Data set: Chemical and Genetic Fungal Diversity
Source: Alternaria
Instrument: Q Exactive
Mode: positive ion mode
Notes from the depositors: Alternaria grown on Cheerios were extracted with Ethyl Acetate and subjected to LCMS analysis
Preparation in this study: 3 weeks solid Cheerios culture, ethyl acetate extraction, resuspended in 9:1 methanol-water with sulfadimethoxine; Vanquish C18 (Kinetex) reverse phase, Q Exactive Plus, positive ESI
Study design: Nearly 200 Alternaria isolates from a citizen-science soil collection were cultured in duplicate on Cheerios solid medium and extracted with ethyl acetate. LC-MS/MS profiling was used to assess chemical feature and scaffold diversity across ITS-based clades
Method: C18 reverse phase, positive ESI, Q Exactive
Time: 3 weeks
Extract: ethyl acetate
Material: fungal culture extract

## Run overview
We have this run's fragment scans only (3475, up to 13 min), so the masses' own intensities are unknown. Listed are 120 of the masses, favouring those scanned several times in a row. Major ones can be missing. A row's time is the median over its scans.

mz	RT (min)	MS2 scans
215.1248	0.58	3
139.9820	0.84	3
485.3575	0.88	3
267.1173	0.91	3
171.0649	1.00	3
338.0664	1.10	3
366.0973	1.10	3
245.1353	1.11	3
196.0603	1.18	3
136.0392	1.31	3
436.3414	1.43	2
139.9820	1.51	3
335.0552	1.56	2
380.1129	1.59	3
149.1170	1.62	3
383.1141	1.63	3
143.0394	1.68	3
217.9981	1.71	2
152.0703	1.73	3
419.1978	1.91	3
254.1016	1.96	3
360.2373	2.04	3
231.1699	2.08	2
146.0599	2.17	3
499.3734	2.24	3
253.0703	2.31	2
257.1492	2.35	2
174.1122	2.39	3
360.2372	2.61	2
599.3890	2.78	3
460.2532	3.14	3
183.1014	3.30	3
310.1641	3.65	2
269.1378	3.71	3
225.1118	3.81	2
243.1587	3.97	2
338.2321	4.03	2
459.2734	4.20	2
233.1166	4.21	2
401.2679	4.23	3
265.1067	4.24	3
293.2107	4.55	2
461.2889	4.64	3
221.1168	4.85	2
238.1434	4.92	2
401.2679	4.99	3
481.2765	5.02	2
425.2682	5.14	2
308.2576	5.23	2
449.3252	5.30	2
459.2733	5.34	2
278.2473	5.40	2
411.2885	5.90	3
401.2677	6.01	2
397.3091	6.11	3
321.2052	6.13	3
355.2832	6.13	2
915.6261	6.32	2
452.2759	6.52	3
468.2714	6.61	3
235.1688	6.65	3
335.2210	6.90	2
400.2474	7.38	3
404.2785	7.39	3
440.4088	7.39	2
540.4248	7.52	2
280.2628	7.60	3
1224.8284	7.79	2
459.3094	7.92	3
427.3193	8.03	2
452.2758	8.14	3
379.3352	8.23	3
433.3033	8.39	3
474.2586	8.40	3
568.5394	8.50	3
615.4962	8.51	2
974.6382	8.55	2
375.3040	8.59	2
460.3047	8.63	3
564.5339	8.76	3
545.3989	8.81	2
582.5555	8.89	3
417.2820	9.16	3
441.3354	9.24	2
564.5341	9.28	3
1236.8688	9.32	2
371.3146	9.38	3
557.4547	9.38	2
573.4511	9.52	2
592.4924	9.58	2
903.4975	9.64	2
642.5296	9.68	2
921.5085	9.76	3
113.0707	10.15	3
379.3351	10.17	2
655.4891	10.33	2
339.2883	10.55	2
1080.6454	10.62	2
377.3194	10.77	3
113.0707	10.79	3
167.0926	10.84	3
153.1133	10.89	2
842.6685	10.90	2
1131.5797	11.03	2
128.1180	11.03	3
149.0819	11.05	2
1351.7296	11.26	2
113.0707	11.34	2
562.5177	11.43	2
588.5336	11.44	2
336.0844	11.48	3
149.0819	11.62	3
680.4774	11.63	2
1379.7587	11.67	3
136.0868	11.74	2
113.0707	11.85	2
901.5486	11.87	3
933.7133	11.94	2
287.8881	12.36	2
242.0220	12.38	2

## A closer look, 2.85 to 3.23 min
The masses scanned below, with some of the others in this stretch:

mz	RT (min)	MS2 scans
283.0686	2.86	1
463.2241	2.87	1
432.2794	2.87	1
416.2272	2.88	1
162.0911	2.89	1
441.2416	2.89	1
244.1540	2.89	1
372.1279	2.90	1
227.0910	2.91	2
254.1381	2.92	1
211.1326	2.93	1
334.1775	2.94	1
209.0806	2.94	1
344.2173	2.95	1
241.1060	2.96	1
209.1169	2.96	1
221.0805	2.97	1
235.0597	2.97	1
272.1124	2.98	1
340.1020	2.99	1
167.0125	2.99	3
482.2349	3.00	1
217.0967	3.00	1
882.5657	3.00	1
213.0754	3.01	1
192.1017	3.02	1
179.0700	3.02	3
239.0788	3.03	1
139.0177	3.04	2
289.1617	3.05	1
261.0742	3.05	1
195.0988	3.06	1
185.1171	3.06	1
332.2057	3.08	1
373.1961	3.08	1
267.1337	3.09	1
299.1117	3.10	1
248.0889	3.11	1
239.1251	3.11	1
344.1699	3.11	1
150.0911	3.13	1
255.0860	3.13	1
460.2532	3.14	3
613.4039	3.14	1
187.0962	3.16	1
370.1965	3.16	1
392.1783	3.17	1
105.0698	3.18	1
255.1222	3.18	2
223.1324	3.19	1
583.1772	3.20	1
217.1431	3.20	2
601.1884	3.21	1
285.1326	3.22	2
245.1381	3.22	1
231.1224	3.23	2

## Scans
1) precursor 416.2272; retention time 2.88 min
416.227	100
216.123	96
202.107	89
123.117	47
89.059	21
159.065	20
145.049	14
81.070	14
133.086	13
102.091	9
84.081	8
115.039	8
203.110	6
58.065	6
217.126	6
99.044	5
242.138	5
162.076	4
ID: Ion C20H34NO8+, likely [M+H]+ of C20H33NO8; structure open. (p = 0.96).
Peak assignments:
  416.227: precursor
  242.138: C12H20NO4+
  216.123: C10H18NO4+
  202.107: C9H16NO4+
  162.076: C6H12NO4+
  159.065: C7H11O4+
  145.049: C6H9O4+
  133.086: C6H13O3+
  123.117: C9H15+
  115.039: C5H7O3+
  102.091: C5H12NO+
  99.044: C5H7O2+
  89.059: C4H9O2+
  84.081: C5H10N+
  81.070: C6H9+
  58.065: C3H8N+

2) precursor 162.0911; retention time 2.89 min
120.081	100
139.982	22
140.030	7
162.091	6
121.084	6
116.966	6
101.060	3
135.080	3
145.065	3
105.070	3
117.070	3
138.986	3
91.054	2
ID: The ion is C10H12NO+. May be an in-source fragment. (p = 1.00).
Peak assignments:
  162.091: precursor
  120.081: C8H10N+ (C2H2O lost)

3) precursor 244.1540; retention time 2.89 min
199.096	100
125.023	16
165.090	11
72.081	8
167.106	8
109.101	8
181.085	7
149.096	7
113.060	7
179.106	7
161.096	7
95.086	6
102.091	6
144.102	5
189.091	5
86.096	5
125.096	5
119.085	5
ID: The ion is C12H22NO4+. (p = 1.00).
Peak assignments:
  199.096: C10H15O4+ (C2H7N lost)
  181.085: C10H13O3+
  179.106: C11H15O2+
  167.106: C10H15O2+ (C2H7NO2 lost)
  165.090: C10H13O2+
  161.096: C11H13O+
  149.096: C10H13O+
  125.096: C8H13O+
  125.023: C6H5O3+
  119.085: C9H11+
  113.060: C6H9O2+
  109.101: C8H13+
  95.086: C7H11+

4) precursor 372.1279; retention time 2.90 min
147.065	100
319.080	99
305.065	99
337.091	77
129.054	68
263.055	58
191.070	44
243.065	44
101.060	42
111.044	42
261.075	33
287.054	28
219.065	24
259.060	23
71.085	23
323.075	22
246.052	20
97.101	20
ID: The ion is C16H22NO9+. (p = 0.96).
Peak assignments:
  337.091: C16H17O8+ (H2O + NH3 lost)
  323.075: C15H15O8+
  319.080: C16H15O7+ (2 H2O + NH3 lost)
  305.065: C15H13O7+
  287.054: C15H11O6+
  263.055: C13H11O6+
  261.075: C14H13O5+
  259.060: C14H11O5+
  246.052: C13H10O5+•
  243.065: C14H11O4+
  219.065: C12H11O4+
  191.070: C11H11O3+
  147.065: C6H11O4+
  129.054: C6H9O3+
  111.044: C6H7O2+
  101.060: C5H9O2+
  97.101: C7H13+
  71.085: C5H11+

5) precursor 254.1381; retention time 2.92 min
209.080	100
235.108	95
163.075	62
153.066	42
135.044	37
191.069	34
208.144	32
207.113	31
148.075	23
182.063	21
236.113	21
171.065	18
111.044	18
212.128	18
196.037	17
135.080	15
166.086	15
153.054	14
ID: The ion is C13H20NO4+. (p = 0.97).
Peak assignments:
  212.128: C11H18NO3+ (C2H2O lost)
  209.080: C11H13O4+ (C2H7N lost)
  191.069: C11H11O3+
  171.065: C8H11O4+ (C5H9N lost)
  166.086: C9H12NO2+ (C4H8O2 lost)
  163.075: C10H11O2+ (C3H9NO2 lost)
  153.054: C8H9O3+
  135.080: C9H11O+
  135.044: C8H7O2+
  111.044: C6H7O2+

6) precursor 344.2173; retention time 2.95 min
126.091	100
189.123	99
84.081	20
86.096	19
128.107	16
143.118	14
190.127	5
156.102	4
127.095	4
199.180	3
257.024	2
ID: Ion C16H30N3O5+, likely [M+H]+ of C16H29N3O5; structure open. (p = 1.00). Class: Carboxylic acids and derivatives.
Chance of each structure for C16H29N3O5 [M+H]+:
  CC(=O)NCCCCC(NC(=O)C(CC(C)C)NC(C)=O)C(=O)O (in silico): 15%
  CCC(C)C(NC(C)=O)C(=O)NC(CCCCNC(C)=O)C(=O)O (in silico): 4%
  something else: 81%
Peak assignments:
  189.123: C8H17N2O3+
  156.102: C8H14NO2+
  143.118: C7H15N2O+
  128.107: C7H14NO+
  126.091: C7H12NO+
  86.096: C5H12N+
  84.081: C5H10N+

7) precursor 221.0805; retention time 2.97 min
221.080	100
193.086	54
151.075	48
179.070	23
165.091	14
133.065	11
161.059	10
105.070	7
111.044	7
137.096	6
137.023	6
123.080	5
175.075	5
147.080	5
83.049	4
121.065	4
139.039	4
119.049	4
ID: The ion is C12H13O4+. (p = 1.00).
Peak assignments:
  221.080: precursor
  193.086: C11H13O3+ (CO lost)
  179.070: C10H11O3+ (C2H2O lost)
  175.075: C11H11O2+ (CH2O2 lost)
  165.091: C10H13O2+ (C2O2 lost)
  161.059: C10H9O2+ (C2H4O2 lost)
  151.075: C9H11O2+ (C3H2O2 lost)
  147.080: C10H11O+ (C2H2O3 lost)
  139.039: C7H7O3+ (C5H6O lost)
  137.096: C9H13O+ (C3O3 lost)
  137.023: C7H5O3+ (C5H8O lost)
  133.065: C9H9O+ (C3H4O3 lost)
  123.080: C8H11O+ (C4H2O3 lost)
  121.065: C8H9O+
  119.049: C8H7O+
  111.044: C6H7O2+
  105.070: C8H9+
  83.049: C5H7O+

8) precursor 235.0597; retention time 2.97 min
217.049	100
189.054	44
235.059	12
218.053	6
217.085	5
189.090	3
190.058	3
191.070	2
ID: Ion C12H11O5+, likely [M+H]+ of C12H10O5; structure open. (p = 0.94).
Chance of each structure for C12H10O5 [M+H]+:
  Cc1cc(=O)c2c(CC(=O)O)cc(O)cc2o1: 12%
  Anhydrobrazilic Acid, COc1ccc2c(=O)c(CC(=O)O)coc2c1: 8%
  6-acetyl-5,7-dihydroxy-2-methylchromen-4-one, CC(=O)c1c(O)cc2oc(C)cc(=O)c2c1O: 4%
  something else: 76%
Peak assignments:
  235.059: precursor
  217.049: C12H9O4+ (H2O lost)
  189.054: C11H9O3+ (CH2O2 lost)

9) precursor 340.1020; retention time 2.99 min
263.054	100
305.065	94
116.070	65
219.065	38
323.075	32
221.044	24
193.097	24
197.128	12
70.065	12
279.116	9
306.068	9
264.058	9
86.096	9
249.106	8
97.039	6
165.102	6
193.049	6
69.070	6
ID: The ion is C15H18NO8+. (p = 1.00).
Peak assignments:
  323.075: C15H15O8+ (NH3 lost)
  305.065: C15H13O7+ (H2O + NH3 lost)
  263.054: C13H11O6+ (C2H7NO2 lost)
  221.044: C11H9O5+
  219.065: C12H11O4+
  193.049: C10H9O4+
  69.070: C5H9+

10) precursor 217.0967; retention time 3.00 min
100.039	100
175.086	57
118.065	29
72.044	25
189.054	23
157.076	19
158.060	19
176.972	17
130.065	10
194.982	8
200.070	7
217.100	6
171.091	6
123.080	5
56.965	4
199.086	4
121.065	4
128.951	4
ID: Tentatively N-Acetyl-beta-oxotryptamine, CC(=O)NCC(=O)c1c[nH]c2ccccc12 (C12H12N2O2, [M+H]+). (p = 0.69). Class: Indoles and derivatives.
Chance of each structure for C12H12N2O2 [M+H]+:
  N-Acetyl-beta-oxotryptamine, CC(=O)NCC(=O)c1c[nH]c2ccccc12: 69%
  N-[(1S)-1-(1H-indol-3-yl)-2-oxoethyl]acetamide, CC(=O)NC(C=O)c1c[nH]c2ccccc12: 4%
  something else: 27%
Peak assignments:
  200.070: C12H10NO2+ (NH3 lost)
  199.086: C12H11N2O+ (H2O lost)
  175.086: C10H11N2O+ (C2H2O lost)
  171.091: C11H11N2+ (CH2O2 lost)
  158.060: C10H8NO+ (C2H5NO lost)
  157.076: C10H9N2+ (C2H4O2 lost)
  130.065: C9H8N+ (C3H5NO2 lost)
  123.080: C8H11O+ (C4H2N2O lost)
  118.065: C8H8N+ (C4H5NO2 lost)
  100.039: C4H6NO2+
  72.044: C3H6NO+

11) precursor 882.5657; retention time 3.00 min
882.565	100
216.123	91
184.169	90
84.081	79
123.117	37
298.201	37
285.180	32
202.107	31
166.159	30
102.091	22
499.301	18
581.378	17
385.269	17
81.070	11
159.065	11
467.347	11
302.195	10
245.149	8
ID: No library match. Formula: undetermined. Fragments with one fitting formula: 166.159 C11H20N+, 159.065 C7H11O4+, 123.117 C9H15+, 102.091 C5H12NO+, 84.081 C5H10N+, 81.070 C6H9+. Commonly read as 84.081 (lysine or pipecolate immonium), though other structures fit.

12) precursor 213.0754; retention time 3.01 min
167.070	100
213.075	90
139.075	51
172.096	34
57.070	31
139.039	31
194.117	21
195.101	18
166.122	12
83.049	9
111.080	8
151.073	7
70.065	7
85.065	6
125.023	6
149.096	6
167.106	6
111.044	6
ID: Ion C10H13O5+, likely [M+H]+ of C10H12O5; structure open. (p = 0.93).
Peak assignments:
  213.075: precursor
  167.070: C9H11O3+ (CH2O2 lost)
  139.075: C8H11O2+ (C2H2O3 lost)
  139.039: C7H7O3+ (C3H6O2 lost)
  125.023: C6H5O3+ (C4H8O2 lost)
  111.080: C7H11O+
  111.044: C6H7O2+
  85.065: C5H9O+
  83.049: C5H7O+
  57.070: C4H9+

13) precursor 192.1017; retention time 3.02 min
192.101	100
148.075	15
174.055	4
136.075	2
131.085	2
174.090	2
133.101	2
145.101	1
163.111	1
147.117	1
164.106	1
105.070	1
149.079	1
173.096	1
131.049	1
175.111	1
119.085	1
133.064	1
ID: The ion is C11H14NO2+. (p = 1.00).
Peak assignments:
  192.101: precursor
  174.090: C11H12NO+ (H2O lost)
  148.075: C9H10NO+ (C2H4O lost)
  136.075: C8H10NO+ (C3H4O lost)
  133.101: C10H13+ (CHNO2 lost)
  133.064: C9H9O+ (C2H5NO lost)
  131.085: C10H11+ (CH3NO2 lost)
  131.049: C9H7O+ (C2H7NO lost)
  119.085: C9H11+ (C2H3NO2 lost)
  105.070: C8H9+ (C3H5NO2 lost)

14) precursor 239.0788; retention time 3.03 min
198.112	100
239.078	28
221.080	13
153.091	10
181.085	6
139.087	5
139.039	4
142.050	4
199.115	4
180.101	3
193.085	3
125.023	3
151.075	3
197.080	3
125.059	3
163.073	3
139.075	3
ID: Appears at about the same time as scan 10, and the two masses fit one molecule, C12H12N2O2, as [M+H]+ there and [M+Na]+ here. That would make the ion C12H12N2NaO2+.

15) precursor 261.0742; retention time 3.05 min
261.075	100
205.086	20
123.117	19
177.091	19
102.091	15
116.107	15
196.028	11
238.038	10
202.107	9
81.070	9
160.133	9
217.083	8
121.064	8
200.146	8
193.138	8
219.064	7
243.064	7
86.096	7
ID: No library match. Formula: undetermined. Precursor loses H2O to 243.064, C2H2O to 219.064, CO2 to 217.083. Fragments with one fitting formula: 121.064 C8H9O+, 116.107 C6H14NO+, 102.091 C5H12NO+, 86.096 C5H12N+, 81.070 C6H9+. Commonly read as 86.096 (leucine or isoleucine immonium), though other structures fit.

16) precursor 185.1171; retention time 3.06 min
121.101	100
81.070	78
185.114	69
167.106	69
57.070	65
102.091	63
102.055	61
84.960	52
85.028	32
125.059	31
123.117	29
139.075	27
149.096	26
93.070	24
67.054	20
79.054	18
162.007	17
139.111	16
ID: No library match. Formula: undetermined. Precursor loses H2O to 167.106, 2 H2O to 149.096, CH2O2 to 139.111, C2H6O to 139.075. Fragments with one fitting formula: 139.111 C9H15O+, 125.059 C7H9O2+, 123.117 C9H15+, 93.070 C7H9+, 85.028 C4H5O2+, 81.070 C6H9+, 79.054 C6H7+, 67.054 C5H7+, 57.070 C4H9+.

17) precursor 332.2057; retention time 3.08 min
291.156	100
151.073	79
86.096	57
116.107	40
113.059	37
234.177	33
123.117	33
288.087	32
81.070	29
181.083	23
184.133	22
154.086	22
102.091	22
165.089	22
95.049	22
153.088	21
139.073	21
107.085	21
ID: Ion formula probably C16H30NO6+. This scan alone may not settle the call.

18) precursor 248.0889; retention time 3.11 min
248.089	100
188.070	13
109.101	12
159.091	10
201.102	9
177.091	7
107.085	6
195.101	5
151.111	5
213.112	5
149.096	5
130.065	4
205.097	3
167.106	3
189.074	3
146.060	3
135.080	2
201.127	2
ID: Ion formula probably C11H15NNaO4+. (p = 0.56).
Peak assignments:
  248.089: precursor
  195.101: C11H15O3+ (NNaO lost)
  188.070: C11H10NO2+
  177.091: C11H13O2+ (H2NNaO2 lost)
  167.106: C10H15O2+ (CNNaO2 lost)
  151.111: C10H15O+ (CNNaO3 lost)
  149.096: C10H13O+ (CH2NNaO3 lost)
  146.060: C9H8NO+
  135.080: C9H11O+
  130.065: C9H8N+
  109.101: C8H13+
  107.085: C8H11+

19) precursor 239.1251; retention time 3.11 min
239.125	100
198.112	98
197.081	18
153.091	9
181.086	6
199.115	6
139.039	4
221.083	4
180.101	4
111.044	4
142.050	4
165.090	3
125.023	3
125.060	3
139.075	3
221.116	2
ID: The ion is C11H20NaO4+. This ion alone may not settle the call. Much of the strong signal is not assigned to this ion.

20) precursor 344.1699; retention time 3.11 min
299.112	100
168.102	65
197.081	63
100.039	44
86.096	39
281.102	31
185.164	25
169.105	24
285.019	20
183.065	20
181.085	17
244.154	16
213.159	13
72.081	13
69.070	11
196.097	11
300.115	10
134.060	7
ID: Ion formula probably C16H26NO7+. (p = 0.62).
Peak assignments:
  299.112: C14H19O7+ (C2H7N lost)
  281.102: C14H17O6+
  244.154: C12H22NO4+
  197.081: C10H13O4+
  196.097: C10H14NO3+
  183.065: C9H11O4+
  181.085: C10H13O3+
  168.102: C9H14NO2+
  69.070: C5H9+

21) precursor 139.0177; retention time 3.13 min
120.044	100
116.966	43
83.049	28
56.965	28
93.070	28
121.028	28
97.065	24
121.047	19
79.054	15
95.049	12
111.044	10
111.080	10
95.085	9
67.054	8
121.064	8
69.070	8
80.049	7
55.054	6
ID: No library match. Formula: undetermined. Fragments with one fitting formula: 55.054 C4H7+.

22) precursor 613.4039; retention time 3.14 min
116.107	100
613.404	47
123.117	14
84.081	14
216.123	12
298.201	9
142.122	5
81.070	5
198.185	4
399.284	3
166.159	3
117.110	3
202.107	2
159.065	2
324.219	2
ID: Ion formula probably C32H57N2O9+. (p = 0.78).
Peak assignments:
  613.404: precursor
  298.201: C16H28NO4+
  216.123: C10H18NO4+
  142.122: C8H16NO+
  123.117: C9H15+
  116.107: C6H14NO+
  84.081: C5H10N+
  81.070: C6H9+

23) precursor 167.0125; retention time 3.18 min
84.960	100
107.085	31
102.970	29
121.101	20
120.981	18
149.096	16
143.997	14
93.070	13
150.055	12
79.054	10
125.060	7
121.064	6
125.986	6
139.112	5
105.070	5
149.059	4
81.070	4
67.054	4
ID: Reads as inorganic or metal-containing ion. This scan alone may not settle the call. (p = 0.78)

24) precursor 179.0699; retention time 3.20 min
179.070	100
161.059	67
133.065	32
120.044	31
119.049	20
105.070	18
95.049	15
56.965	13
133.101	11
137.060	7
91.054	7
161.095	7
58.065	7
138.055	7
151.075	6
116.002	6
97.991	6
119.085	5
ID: Ion C10H11O3+, likely [M+H]+ of C10H10O3; structure open. (p = 0.87).
Peak assignments:
  179.070: precursor
  161.059: C10H9O2+ (H2O lost)
  151.075: C9H11O2+ (CO lost)
  137.060: C8H9O2+ (C2H2O lost)
  133.065: C9H9O+ (CH2O2 lost)
  119.049: C8H7O+ (C2H4O2 lost)
  105.070: C8H9+ (C2H2O3 lost)
  95.049: C6H7O+ (C4H4O2 lost)
  91.054: C7H7+ (C3H4O3 lost)

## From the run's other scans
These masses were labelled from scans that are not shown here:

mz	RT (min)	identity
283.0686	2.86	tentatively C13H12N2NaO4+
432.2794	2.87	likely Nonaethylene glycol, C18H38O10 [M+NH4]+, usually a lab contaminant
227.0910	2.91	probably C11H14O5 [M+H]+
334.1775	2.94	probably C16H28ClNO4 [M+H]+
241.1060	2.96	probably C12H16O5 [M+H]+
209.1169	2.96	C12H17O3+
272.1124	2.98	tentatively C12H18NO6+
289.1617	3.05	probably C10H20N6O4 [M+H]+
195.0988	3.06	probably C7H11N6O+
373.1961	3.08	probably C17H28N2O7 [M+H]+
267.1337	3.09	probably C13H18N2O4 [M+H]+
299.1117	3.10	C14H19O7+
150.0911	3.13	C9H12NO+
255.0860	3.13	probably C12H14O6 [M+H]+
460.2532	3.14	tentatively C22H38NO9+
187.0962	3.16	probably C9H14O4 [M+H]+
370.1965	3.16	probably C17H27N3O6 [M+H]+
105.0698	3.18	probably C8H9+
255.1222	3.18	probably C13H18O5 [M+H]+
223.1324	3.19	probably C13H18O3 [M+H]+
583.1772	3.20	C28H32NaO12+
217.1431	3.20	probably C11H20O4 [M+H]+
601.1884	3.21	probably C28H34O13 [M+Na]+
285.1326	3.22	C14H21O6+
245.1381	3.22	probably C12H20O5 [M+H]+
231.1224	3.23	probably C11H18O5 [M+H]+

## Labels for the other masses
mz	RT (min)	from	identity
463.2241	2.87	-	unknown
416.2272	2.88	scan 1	probably C20H33NO8 [M+H]+
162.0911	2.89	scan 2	C10H12NO+
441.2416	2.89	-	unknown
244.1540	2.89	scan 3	C12H22NO4+
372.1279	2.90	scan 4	C16H22NO9+
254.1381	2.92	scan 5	C13H20NO4+
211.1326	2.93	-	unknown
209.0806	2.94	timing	probably [M+H-H2O]+ of the molecule that gives 227.0910 (C11H14O5)
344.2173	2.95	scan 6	probably C16H29N3O5 [M+H]+
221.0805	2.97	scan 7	C12H13O4+
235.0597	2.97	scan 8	probably C12H10O5 [M+H]+
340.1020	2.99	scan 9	C15H18NO8+
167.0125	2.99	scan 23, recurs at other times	probably an inorganic or metal-containing ion (perhaps background, or a peak's tail)
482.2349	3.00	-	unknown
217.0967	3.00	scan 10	tentatively N-Acetyl-beta-oxotryptamine, C12H12N2O2 [M+H]+
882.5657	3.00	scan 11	unknown
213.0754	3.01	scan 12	probably C10H12O5 [M+H]+
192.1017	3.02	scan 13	C11H14NO2+
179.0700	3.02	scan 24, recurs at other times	probably C10H10O3 [M+H]+ (perhaps background, or a peak's tail)
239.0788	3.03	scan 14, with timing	probably [M+Na]+ of the molecule that gives 217.0967 (tentatively N-Acetyl-beta-oxotryptamine)
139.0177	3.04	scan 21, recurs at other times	unknown (perhaps background, or a peak's tail)
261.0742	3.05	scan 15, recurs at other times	unknown (perhaps background, or a peak's tail)
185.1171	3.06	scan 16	unknown
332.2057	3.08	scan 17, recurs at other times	tentatively C16H30NO6+ (perhaps background, or a peak's tail)
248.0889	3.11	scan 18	tentatively C11H15NNaO4+
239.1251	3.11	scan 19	probably C11H20NaO4+ (the spectrum may be mixed)
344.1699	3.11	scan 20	tentatively C16H26NO7+
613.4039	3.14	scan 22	tentatively C32H57N2O9+
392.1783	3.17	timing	probably [M+Na]+ of the molecule that gives 370.1965 (C17H27N3O6)

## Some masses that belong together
- At 2.91 min, 2 masses probably come from one molecule, C11H14O5: 227.0910 [M+H]+ and 209.0806 [M+H-H2O]+.
- At 3.00 min, 2 masses probably come from one molecule, tentatively N-Acetyl-beta-oxotryptamine (C12H12N2O2): 217.0967 [M+H]+ and 239.0788 [M+Na]+.
- At 3.16 min, 2 masses probably come from one molecule, C17H27N3O6: 370.1965 [M+H]+ and 392.1783 [M+Na]+.